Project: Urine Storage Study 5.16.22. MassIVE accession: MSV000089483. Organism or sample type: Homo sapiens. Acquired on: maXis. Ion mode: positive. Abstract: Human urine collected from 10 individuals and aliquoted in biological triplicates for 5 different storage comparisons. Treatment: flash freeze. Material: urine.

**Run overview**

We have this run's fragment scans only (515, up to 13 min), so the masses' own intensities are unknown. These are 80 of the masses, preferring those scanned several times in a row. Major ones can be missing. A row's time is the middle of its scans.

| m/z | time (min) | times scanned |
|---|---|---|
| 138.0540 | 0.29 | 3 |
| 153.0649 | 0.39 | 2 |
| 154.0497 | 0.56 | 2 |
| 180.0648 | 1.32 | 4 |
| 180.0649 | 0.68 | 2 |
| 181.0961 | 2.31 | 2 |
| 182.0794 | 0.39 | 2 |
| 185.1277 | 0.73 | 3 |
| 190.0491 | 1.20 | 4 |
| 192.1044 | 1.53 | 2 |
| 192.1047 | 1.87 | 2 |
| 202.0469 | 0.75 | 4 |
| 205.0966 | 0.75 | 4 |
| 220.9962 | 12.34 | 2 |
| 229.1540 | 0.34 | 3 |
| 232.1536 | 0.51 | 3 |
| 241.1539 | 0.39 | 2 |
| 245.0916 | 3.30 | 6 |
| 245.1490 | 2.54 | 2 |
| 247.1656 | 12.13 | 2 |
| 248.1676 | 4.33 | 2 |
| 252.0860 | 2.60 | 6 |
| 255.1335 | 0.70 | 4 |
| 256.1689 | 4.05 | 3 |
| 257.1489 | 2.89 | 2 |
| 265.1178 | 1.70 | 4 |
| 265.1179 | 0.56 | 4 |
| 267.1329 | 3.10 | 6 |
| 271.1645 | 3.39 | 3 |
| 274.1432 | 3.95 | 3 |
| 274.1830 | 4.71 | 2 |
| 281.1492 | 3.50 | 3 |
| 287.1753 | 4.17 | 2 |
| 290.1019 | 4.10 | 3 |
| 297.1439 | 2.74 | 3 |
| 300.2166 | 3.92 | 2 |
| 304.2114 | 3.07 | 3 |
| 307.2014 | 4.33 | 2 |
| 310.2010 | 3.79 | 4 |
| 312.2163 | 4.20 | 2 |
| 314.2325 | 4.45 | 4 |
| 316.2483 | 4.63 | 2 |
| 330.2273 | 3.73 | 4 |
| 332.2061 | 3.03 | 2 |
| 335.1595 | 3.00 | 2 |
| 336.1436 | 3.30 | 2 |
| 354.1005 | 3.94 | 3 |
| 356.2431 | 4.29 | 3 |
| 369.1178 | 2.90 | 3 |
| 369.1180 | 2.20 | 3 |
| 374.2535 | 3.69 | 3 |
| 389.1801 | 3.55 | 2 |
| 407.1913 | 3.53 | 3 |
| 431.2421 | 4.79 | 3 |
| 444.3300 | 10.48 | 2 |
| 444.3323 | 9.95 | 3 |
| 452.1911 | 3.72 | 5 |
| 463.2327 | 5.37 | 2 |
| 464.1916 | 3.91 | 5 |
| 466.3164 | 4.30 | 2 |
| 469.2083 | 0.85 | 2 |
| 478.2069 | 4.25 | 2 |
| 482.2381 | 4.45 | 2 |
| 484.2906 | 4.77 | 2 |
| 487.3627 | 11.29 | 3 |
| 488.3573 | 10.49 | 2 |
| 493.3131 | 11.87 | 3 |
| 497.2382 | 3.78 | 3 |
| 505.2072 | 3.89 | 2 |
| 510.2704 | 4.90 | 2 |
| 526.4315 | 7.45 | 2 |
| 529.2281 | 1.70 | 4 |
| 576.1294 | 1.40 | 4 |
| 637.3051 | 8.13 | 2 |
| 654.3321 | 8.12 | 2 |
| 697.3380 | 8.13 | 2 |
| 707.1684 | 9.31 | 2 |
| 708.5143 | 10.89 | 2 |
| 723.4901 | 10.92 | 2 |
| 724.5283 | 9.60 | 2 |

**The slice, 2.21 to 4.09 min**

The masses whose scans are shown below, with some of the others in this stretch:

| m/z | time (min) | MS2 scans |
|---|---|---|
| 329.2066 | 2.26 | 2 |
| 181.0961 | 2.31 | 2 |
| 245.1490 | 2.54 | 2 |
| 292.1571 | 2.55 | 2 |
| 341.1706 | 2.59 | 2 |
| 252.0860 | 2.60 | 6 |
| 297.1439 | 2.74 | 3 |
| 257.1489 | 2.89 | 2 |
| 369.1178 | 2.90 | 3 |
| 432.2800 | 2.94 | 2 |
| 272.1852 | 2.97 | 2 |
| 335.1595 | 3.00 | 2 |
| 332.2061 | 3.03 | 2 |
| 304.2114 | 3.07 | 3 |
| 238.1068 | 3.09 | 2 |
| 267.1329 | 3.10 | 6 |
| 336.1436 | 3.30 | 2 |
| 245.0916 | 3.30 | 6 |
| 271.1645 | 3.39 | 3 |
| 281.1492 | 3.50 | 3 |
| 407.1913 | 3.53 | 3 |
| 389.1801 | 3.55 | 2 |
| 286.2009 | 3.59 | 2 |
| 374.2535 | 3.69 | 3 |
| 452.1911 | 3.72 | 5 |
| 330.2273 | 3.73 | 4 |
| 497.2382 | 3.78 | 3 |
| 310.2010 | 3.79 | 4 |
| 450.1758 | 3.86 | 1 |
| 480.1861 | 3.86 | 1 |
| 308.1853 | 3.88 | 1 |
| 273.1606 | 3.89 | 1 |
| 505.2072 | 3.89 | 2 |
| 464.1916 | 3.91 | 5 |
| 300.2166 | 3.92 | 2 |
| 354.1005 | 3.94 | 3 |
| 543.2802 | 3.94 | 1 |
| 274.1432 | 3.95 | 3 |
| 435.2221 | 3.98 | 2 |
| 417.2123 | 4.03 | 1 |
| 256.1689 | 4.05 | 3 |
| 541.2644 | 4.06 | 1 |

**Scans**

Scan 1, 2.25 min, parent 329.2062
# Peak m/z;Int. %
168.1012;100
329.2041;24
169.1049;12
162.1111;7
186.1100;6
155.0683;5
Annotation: C16H29N2O5+; most likely C16H28N2O5 as [M+H]+. No structure assigned. (p = 0.81).
Ranked candidates for C16H28N2O5 [M+H]+: C[N+](C)(C)CC(CC(=O)[O-])OC(=O)CCC(=O)N1CCCCC1 (in silico): 0.18; other: 0.82
Peak assignments: 329.2041 C16H29N2O5+ (precursor); 168.1012 C9H14NO2+; 162.1111 C7H16NO3+

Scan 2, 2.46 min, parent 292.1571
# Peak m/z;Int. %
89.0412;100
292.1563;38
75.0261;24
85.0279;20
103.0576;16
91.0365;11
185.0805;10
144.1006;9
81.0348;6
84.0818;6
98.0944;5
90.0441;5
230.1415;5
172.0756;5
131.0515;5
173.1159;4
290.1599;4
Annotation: Best ion formula, uncertain: C13H26NO4S+. A better scan would help confirm this. (p = 0.77).
Peak assignments: 292.1563 C13H26NO4S+ (precursor); 185.0805 C9H13O4+; 173.1159 C9H17O3+; 144.1006 C7H14NO2+; 131.0515 C6H11OS+; 103.0576 C5H11S+; 89.0412 C4H9S+; 85.0279 C4H5O2+; 75.0261 C3H7S+

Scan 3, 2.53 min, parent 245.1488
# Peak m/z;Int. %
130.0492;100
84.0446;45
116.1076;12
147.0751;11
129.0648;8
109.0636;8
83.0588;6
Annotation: [M+H]+ of C11H20N2O4, probably hexanoylglutamine, CCCCCC(=O)NC(CCC(N)=O)C(=O)O. (p = 0.77).
Ranked candidates for C11H20N2O4 [M+H]+: hexanoylglutamine, CCCCCC(=O)NC(CCC(N)=O)C(=O)O: 0.77; other: 0.23
Peak assignments: 147.0751 C5H11N2O3+ (piece *NC(CCC(N)=O)C(=O)O); 130.0492 C5H8NO3+ (piece *C(CCC(N)=O)C(=O)O); 129.0648 C5H9N2O2+; 109.0636 C7H9O+; 84.0446 C4H6NO+

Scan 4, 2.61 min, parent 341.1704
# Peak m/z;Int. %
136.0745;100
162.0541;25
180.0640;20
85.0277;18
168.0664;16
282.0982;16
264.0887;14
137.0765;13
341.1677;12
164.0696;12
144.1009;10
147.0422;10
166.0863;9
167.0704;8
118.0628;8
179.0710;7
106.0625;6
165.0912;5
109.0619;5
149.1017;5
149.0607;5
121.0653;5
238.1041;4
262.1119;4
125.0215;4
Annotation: By mass alone: 166.0863 C9H12NO2+, 85.0277 C4H5O2+.

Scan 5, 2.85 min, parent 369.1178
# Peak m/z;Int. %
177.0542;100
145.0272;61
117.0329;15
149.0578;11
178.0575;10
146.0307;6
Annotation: [M+H]+ of C17H20O9; best candidate, uncertain: 3-O-Feruloylquinic acid, COc1cc(C=CC(=O)OC2CC(O)(C(=O)O)CC(O)C2O)ccc1O. (p = 0.68).
Ranked candidates for C17H20O9 [M+H]+: 3-O-Feruloylquinic acid, COc1cc(C=CC(=O)OC2CC(O)(C(=O)O)CC(O)C2O)ccc1O: 0.68; COc1ccc(C=CC(=O)OC2CC(O)(C(=O)O)CC(O)C2O)cc1O: 0.08; 4-Feruloylquinic acid, COc1cc(C=CC(=O)OC2C(O)CC(O)(C(=O)O)CC2O)ccc1O: 0.04; other: 0.20
Peak assignments: 177.0542 C10H9O3+; 145.0272 C9H5O2+; 117.0329 C8H5O+

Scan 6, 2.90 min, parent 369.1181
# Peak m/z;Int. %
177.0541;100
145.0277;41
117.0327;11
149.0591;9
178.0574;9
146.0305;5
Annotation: [M+H]+ of C17H20O9; best candidate, uncertain: 3-O-Feruloylquinic acid, COc1cc(C=CC(=O)OC2CC(O)(C(=O)O)CC(O)C2O)ccc1O. (p = 0.68).
Ranked candidates for C17H20O9 [M+H]+: 3-O-Feruloylquinic acid, COc1cc(C=CC(=O)OC2CC(O)(C(=O)O)CC(O)C2O)ccc1O: 0.68; COc1ccc(C=CC(=O)OC2CC(O)(C(=O)O)CC(O)C2O)cc1O: 0.08; 4-Feruloylquinic acid, COc1cc(C=CC(=O)OC2C(O)CC(O)(C(=O)O)CC2O)ccc1O: 0.04; other: 0.20
Peak assignments: 177.0541 C10H9O3+; 149.0591 C9H9O2+; 145.0277 C9H5O2+; 117.0327 C8H5O+

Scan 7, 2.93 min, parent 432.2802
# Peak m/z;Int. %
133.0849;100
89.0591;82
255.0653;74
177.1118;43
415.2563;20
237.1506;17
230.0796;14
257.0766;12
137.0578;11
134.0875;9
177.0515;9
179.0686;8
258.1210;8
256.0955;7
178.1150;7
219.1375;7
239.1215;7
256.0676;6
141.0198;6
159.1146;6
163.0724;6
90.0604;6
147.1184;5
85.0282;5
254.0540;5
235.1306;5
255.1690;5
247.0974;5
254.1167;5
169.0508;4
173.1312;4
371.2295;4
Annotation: [M+NH4]+ of C18H38O10; best candidate, uncertain: Nonaethylene glycol, OCCOCCOCCOCCOCCOCCOCCOCCOCCO. A better scan would help confirm this. (p = 0.63).
Ranked candidates for C18H38O10 [M+NH4]+: Nonaethylene glycol, OCCOCCOCCOCCOCCOCCOCCOCCOCCO: 0.63; other: 0.37
Peak assignments: 237.1506 C17H19N+•; 235.1306 C14H19O3+; 219.1375 C14H19O2+; 179.0686 C10H11O3+; 177.1118 C8H17O4+; 173.1312 C13H17+; 133.0849 C6H13O3+; 89.0591 C4H9O2+; 85.0282 C4H5O2+

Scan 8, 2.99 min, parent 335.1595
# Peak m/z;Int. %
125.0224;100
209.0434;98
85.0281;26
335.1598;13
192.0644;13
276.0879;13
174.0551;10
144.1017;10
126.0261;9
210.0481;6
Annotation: Best ion formula, uncertain: C17H23N2O5+. (p = 0.61).
Ranked candidates for C17H22N2O5 [M+H]+: C[N+](C)(C)CC(CC(=O)[O-])OC(=O)c1ccc(Cn2cccc2)o1 (in silico): 0.16; other: 0.84
Peak assignments: 335.1598 C17H23N2O5+ (precursor); 209.0434 C10H9O5+; 192.0644 C10H10NO3+; 174.0551 C10H8NO2+; 144.1017 C7H14NO2+; 125.0224 C6H5O3+; 85.0281 C4H5O2+

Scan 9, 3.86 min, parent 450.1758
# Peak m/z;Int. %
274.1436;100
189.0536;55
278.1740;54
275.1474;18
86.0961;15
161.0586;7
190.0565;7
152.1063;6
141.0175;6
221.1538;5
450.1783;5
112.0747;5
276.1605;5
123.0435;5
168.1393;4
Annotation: C22H28NO9+; most likely C22H27NO9 as [M+H]+. No structure assigned. A better scan would help confirm this. (p = 0.88).
Ranked candidates for C22H27NO9 [M+H]+: O=C(O)C1OC(Oc2cc(C=CC=CC(=O)N3CCCCC3)ccc2O)C(O)C(O)C1O: 0.16; O=C(O)C1OC(Oc2ccc(C=CC=CC(=O)N3CCCCC3)cc2O)C(O)C(O)C1O (in silico): 0.06; other: 0.78
Peak assignments: 450.1783 C22H28NO9+ (precursor); 278.1740 C16H24NO3+; 274.1436 C16H20NO3+; 189.0536 C11H9O3+; 161.0586 C10H9O2+; 152.1063 C9H14NO+; 141.0175 C6H5O4+; 123.0435 C7H7O2+; 112.0747 C6H10NO+; 86.0961 C5H12N+

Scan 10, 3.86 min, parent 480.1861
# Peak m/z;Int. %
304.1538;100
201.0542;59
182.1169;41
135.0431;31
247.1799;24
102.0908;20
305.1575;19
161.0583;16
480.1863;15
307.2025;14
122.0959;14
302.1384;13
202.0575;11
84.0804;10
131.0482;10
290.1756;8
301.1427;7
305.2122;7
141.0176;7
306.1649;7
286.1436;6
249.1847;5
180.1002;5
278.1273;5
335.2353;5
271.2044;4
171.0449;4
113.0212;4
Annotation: Neutral losses: C6H8O6 to 304.1538. By mass alone: 122.0959 C8H12N+, 84.0804 C5H10N+.

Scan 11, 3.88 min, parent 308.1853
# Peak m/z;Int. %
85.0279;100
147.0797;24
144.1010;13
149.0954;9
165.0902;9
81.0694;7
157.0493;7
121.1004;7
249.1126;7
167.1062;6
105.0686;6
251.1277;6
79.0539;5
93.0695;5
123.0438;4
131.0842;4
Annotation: Tentatively the lipid CAR 10:4 (C17H25NO4, [M+H]+). (p = 0.52).
Peak assignments: 251.1277 C14H19O4+; 167.1062 C10H15O2+; 165.0902 C10H13O2+; 157.0493 C7H9O4+; 149.0954 C10H13O+; 147.0797 C10H11O+; 144.1010 C7H14NO2+; 131.0842 C10H11+; 123.0438 C7H7O2+; 121.1004 C9H13+; 105.0686 C8H9+; 93.0695 C7H9+; 85.0279 C4H5O2+; 81.0694 C6H9+; 79.0539 C6H7+

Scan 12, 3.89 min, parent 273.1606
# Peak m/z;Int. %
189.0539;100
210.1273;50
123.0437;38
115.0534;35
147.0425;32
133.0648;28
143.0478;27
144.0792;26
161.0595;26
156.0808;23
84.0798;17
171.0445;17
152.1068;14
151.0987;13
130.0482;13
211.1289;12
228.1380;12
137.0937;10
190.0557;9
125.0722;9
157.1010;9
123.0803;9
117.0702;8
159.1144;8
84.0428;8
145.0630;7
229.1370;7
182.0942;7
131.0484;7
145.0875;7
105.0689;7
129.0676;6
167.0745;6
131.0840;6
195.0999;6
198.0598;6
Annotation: Best ion formula, uncertain: C16H21N2O2+. A better scan would help confirm this. (p = 0.66).
Peak assignments: 228.1380 C15H18NO+; 210.1273 C15H16N+; 182.0942 C13H12N+; 161.0595 C10H9O2+; 157.1010 C12H13+; 156.0808 C11H10N+; 152.1068 C9H14NO+; 151.0987 C9H13NO+•; 147.0425 C9H7O2+; 145.0630 C10H9O+; 144.0792 C10H10N+; 143.0478 C10H7O+; 133.0648 C9H9O+; 131.0840 C10H11+; 131.0484 C9H7O+; 123.0803 C8H11O+; 123.0437 C7H7O2+; 117.0702 C9H9+; 115.0534 C9H7+; 105.0689 C8H9+; 84.0798 C5H10N+

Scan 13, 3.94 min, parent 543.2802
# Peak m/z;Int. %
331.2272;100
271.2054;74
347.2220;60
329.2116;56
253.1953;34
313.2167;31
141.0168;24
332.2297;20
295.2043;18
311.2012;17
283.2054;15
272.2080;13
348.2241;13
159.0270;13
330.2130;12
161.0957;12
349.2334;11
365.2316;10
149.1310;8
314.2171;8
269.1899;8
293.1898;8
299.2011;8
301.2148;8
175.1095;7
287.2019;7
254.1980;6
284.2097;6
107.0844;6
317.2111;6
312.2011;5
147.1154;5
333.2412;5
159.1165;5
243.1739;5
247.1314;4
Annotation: C27H43O11+; most likely C27H42O11 as [M+H]+. No structure assigned.

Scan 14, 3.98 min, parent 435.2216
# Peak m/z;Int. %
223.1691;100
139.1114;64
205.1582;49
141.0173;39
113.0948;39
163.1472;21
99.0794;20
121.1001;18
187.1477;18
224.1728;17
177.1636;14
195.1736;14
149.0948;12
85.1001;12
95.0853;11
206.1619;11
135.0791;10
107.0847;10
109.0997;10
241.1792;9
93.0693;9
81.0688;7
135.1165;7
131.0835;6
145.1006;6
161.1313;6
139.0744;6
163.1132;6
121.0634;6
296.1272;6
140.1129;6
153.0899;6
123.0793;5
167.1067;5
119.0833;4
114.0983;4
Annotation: C20H35O10+; most likely C20H34O10 as [M+H]+. No structure assigned. (p = 0.90).
Peak assignments: 241.1792 C14H25O3+; 223.1691 C14H23O2+; 205.1582 C14H21O+; 195.1736 C13H23O+; 187.1477 C14H19+; 177.1636 C13H21+; 167.1067 C10H15O2+; 163.1472 C12H19+; 161.1313 C12H17+; 153.0899 C9H13O2+; 149.0948 C10H13O+; 145.1006 C11H13+; 141.0173 C6H5O4+; 139.1114 C9H15O+; 139.0744 C8H11O2+; 135.1165 C10H15+; 135.0791 C9H11O+; 123.0793 C8H11O+; 121.1001 C9H13+; 121.0634 C8H9O+; 113.0948 C7H13O+; 109.0997 C8H13+; 107.0847 C8H11+; 99.0794 C6H11O+; 95.0853 C7H11+; 93.0693 C7H9+; 85.1001 C6H13+; 81.0688 C6H9+

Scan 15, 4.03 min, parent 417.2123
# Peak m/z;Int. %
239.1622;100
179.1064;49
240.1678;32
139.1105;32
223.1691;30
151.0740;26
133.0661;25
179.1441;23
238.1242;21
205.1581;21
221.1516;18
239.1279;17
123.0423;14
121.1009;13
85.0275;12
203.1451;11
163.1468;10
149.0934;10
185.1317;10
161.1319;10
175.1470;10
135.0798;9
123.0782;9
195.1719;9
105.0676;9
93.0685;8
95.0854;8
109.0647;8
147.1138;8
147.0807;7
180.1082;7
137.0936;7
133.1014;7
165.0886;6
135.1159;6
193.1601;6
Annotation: C20H33O9+; most likely C20H32O9 as [M+H]+. No structure assigned. (p = 0.76).
Peak assignments: 239.1622 C14H23O3+; 239.1279 C13H19O4+; 223.1691 C14H23O2+; 221.1516 C14H21O2+; 205.1581 C14H21O+; 195.1719 C13H23O+; 185.1317 C14H17+; 179.1064 C11H15O2+; 175.1470 C13H19+; 163.1468 C12H19+; 161.1319 C12H17+; 151.0740 C9H11O2+; 139.1105 C9H15O+; 135.1159 C10H15+; 135.0798 C9H11O+; 133.1014 C10H13+; 123.0423 C7H7O2+; 121.1009 C9H13+; 109.0647 C7H9O+; 95.0854 C7H11+; 93.0685 C7H9+; 85.0275 C4H5O2+

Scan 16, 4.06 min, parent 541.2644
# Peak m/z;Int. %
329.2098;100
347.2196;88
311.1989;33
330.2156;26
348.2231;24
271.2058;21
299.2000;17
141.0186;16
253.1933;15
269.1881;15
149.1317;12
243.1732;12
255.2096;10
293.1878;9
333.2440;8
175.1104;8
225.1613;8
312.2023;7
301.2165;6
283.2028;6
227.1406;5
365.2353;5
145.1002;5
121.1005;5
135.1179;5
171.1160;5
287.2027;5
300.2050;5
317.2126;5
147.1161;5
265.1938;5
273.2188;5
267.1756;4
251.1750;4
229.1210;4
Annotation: Tentatively CC12CCC(OC3OC(C(=O)O)C(O)C(O)C3O)CC1CCC1C2C(=O)CC2(C)C1CCC2(O)C(=O)CO or a related isomer (C27H40O11, [M+H]+). (p = 0.51).
Ranked candidates for C27H40O11 [M+H]+: CC12CCC(OC3OC(C(=O)O)C(O)C(O)C3O)CC1CCC1C2C(=O)CC2(C)C1CCC2(O)C(=O)CO: 0.33; CC12CCC(O)CC1CCC1C2C(=O)CC2(C)C1CCC2(O)C(=O)COC1OC(C(=O)O)C(O)C(O)C1O: 0.23; other: 0.44
Peak assignments: 347.2196 C21H31O4+; 329.2098 C21H29O3+; 311.1989 C21H27O2+; 299.2000 C20H27O2+; 293.1878 C21H25O+; 283.2028 C20H27O+; 273.2188 C19H29O+; 271.2058 C19H27O+; 269.1881 C19H25O+; 265.1938 C20H25+; 255.2096 C19H27+; 253.1933 C19H25+; 243.1732 C17H23O+; 229.1210 C15H17O2+; 227.1406 C16H19O+; 225.1613 C17H21+; 175.1104 C12H15O+; 171.1160 C13H15+; 149.1317 C11H17+; 147.1161 C11H15+; 145.1002 C11H13+; 121.1005 C9H13+

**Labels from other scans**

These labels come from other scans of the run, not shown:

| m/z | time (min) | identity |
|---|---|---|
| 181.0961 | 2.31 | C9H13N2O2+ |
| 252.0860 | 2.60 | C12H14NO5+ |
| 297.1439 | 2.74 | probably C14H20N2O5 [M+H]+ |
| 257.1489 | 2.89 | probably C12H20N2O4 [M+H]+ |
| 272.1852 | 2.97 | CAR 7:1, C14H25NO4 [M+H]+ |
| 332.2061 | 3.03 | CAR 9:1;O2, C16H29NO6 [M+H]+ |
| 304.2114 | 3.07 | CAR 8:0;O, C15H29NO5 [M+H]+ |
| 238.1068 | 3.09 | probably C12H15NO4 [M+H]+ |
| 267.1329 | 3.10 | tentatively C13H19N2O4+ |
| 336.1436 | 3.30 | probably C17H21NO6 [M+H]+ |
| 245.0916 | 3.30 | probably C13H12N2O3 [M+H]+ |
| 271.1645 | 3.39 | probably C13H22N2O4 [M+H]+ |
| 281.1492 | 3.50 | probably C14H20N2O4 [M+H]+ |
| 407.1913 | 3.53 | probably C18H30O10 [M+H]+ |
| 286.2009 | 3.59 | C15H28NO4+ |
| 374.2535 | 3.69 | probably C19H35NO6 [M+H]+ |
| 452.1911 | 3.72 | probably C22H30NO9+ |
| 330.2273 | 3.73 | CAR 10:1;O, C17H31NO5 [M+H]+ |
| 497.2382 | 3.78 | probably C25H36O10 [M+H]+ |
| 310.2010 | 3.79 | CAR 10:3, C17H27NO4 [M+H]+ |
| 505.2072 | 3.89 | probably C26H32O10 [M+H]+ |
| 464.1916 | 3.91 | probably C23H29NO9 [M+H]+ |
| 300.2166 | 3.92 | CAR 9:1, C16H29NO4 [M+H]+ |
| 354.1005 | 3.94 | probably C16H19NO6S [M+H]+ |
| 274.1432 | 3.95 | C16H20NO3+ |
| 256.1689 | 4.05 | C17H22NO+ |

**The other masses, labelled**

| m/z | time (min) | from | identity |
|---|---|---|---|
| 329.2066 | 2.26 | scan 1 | probably C16H28N2O5 [M+H]+ |
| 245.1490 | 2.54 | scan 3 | likely hexanoylglutamine, C11H20N2O4 [M+H]+ |
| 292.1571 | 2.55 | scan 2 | tentatively C13H26NO4S+ |
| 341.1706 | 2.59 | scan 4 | no label |
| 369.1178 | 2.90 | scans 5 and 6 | tentatively 3-O-Feruloylquinic acid, C17H20O9 [M+H]+ |
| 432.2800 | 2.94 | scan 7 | tentatively Nonaethylene glycol, C18H38O10 [M+NH4]+, usually a lab contaminant |
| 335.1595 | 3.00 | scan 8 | tentatively C17H23N2O5+ |
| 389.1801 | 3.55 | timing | probably [M+H-H2O]+ of the molecule that gives 407.1913 (C18H30O10) |
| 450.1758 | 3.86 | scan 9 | probably C22H27NO9 [M+H]+ |
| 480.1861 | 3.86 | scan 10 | no label |
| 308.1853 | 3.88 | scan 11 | tentatively CAR 10:4, C17H25NO4 [M+H]+ |
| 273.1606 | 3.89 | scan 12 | tentatively C16H21N2O2+ |
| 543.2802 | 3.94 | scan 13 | probably C27H42O11 [M+H]+ |
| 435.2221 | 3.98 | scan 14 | probably C20H34O10 [M+H]+ |
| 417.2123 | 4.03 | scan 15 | probably C20H32O9 [M+H]+ |
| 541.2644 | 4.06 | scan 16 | tentatively CC12CCC(OC3OC(C(=O)O)C(O)C(O)C3O)CC1CCC1C2C(=O)CC2(C)C1CCC2(O)C(=O)CO or an isomer, C27H40O11 [M+H]+ |

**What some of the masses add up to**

- At 3.53 min, 2 masses probably come from one molecule, C18H30O10: 407.1913 [M+H]+ and 389.1801 [M+H-H2O]+.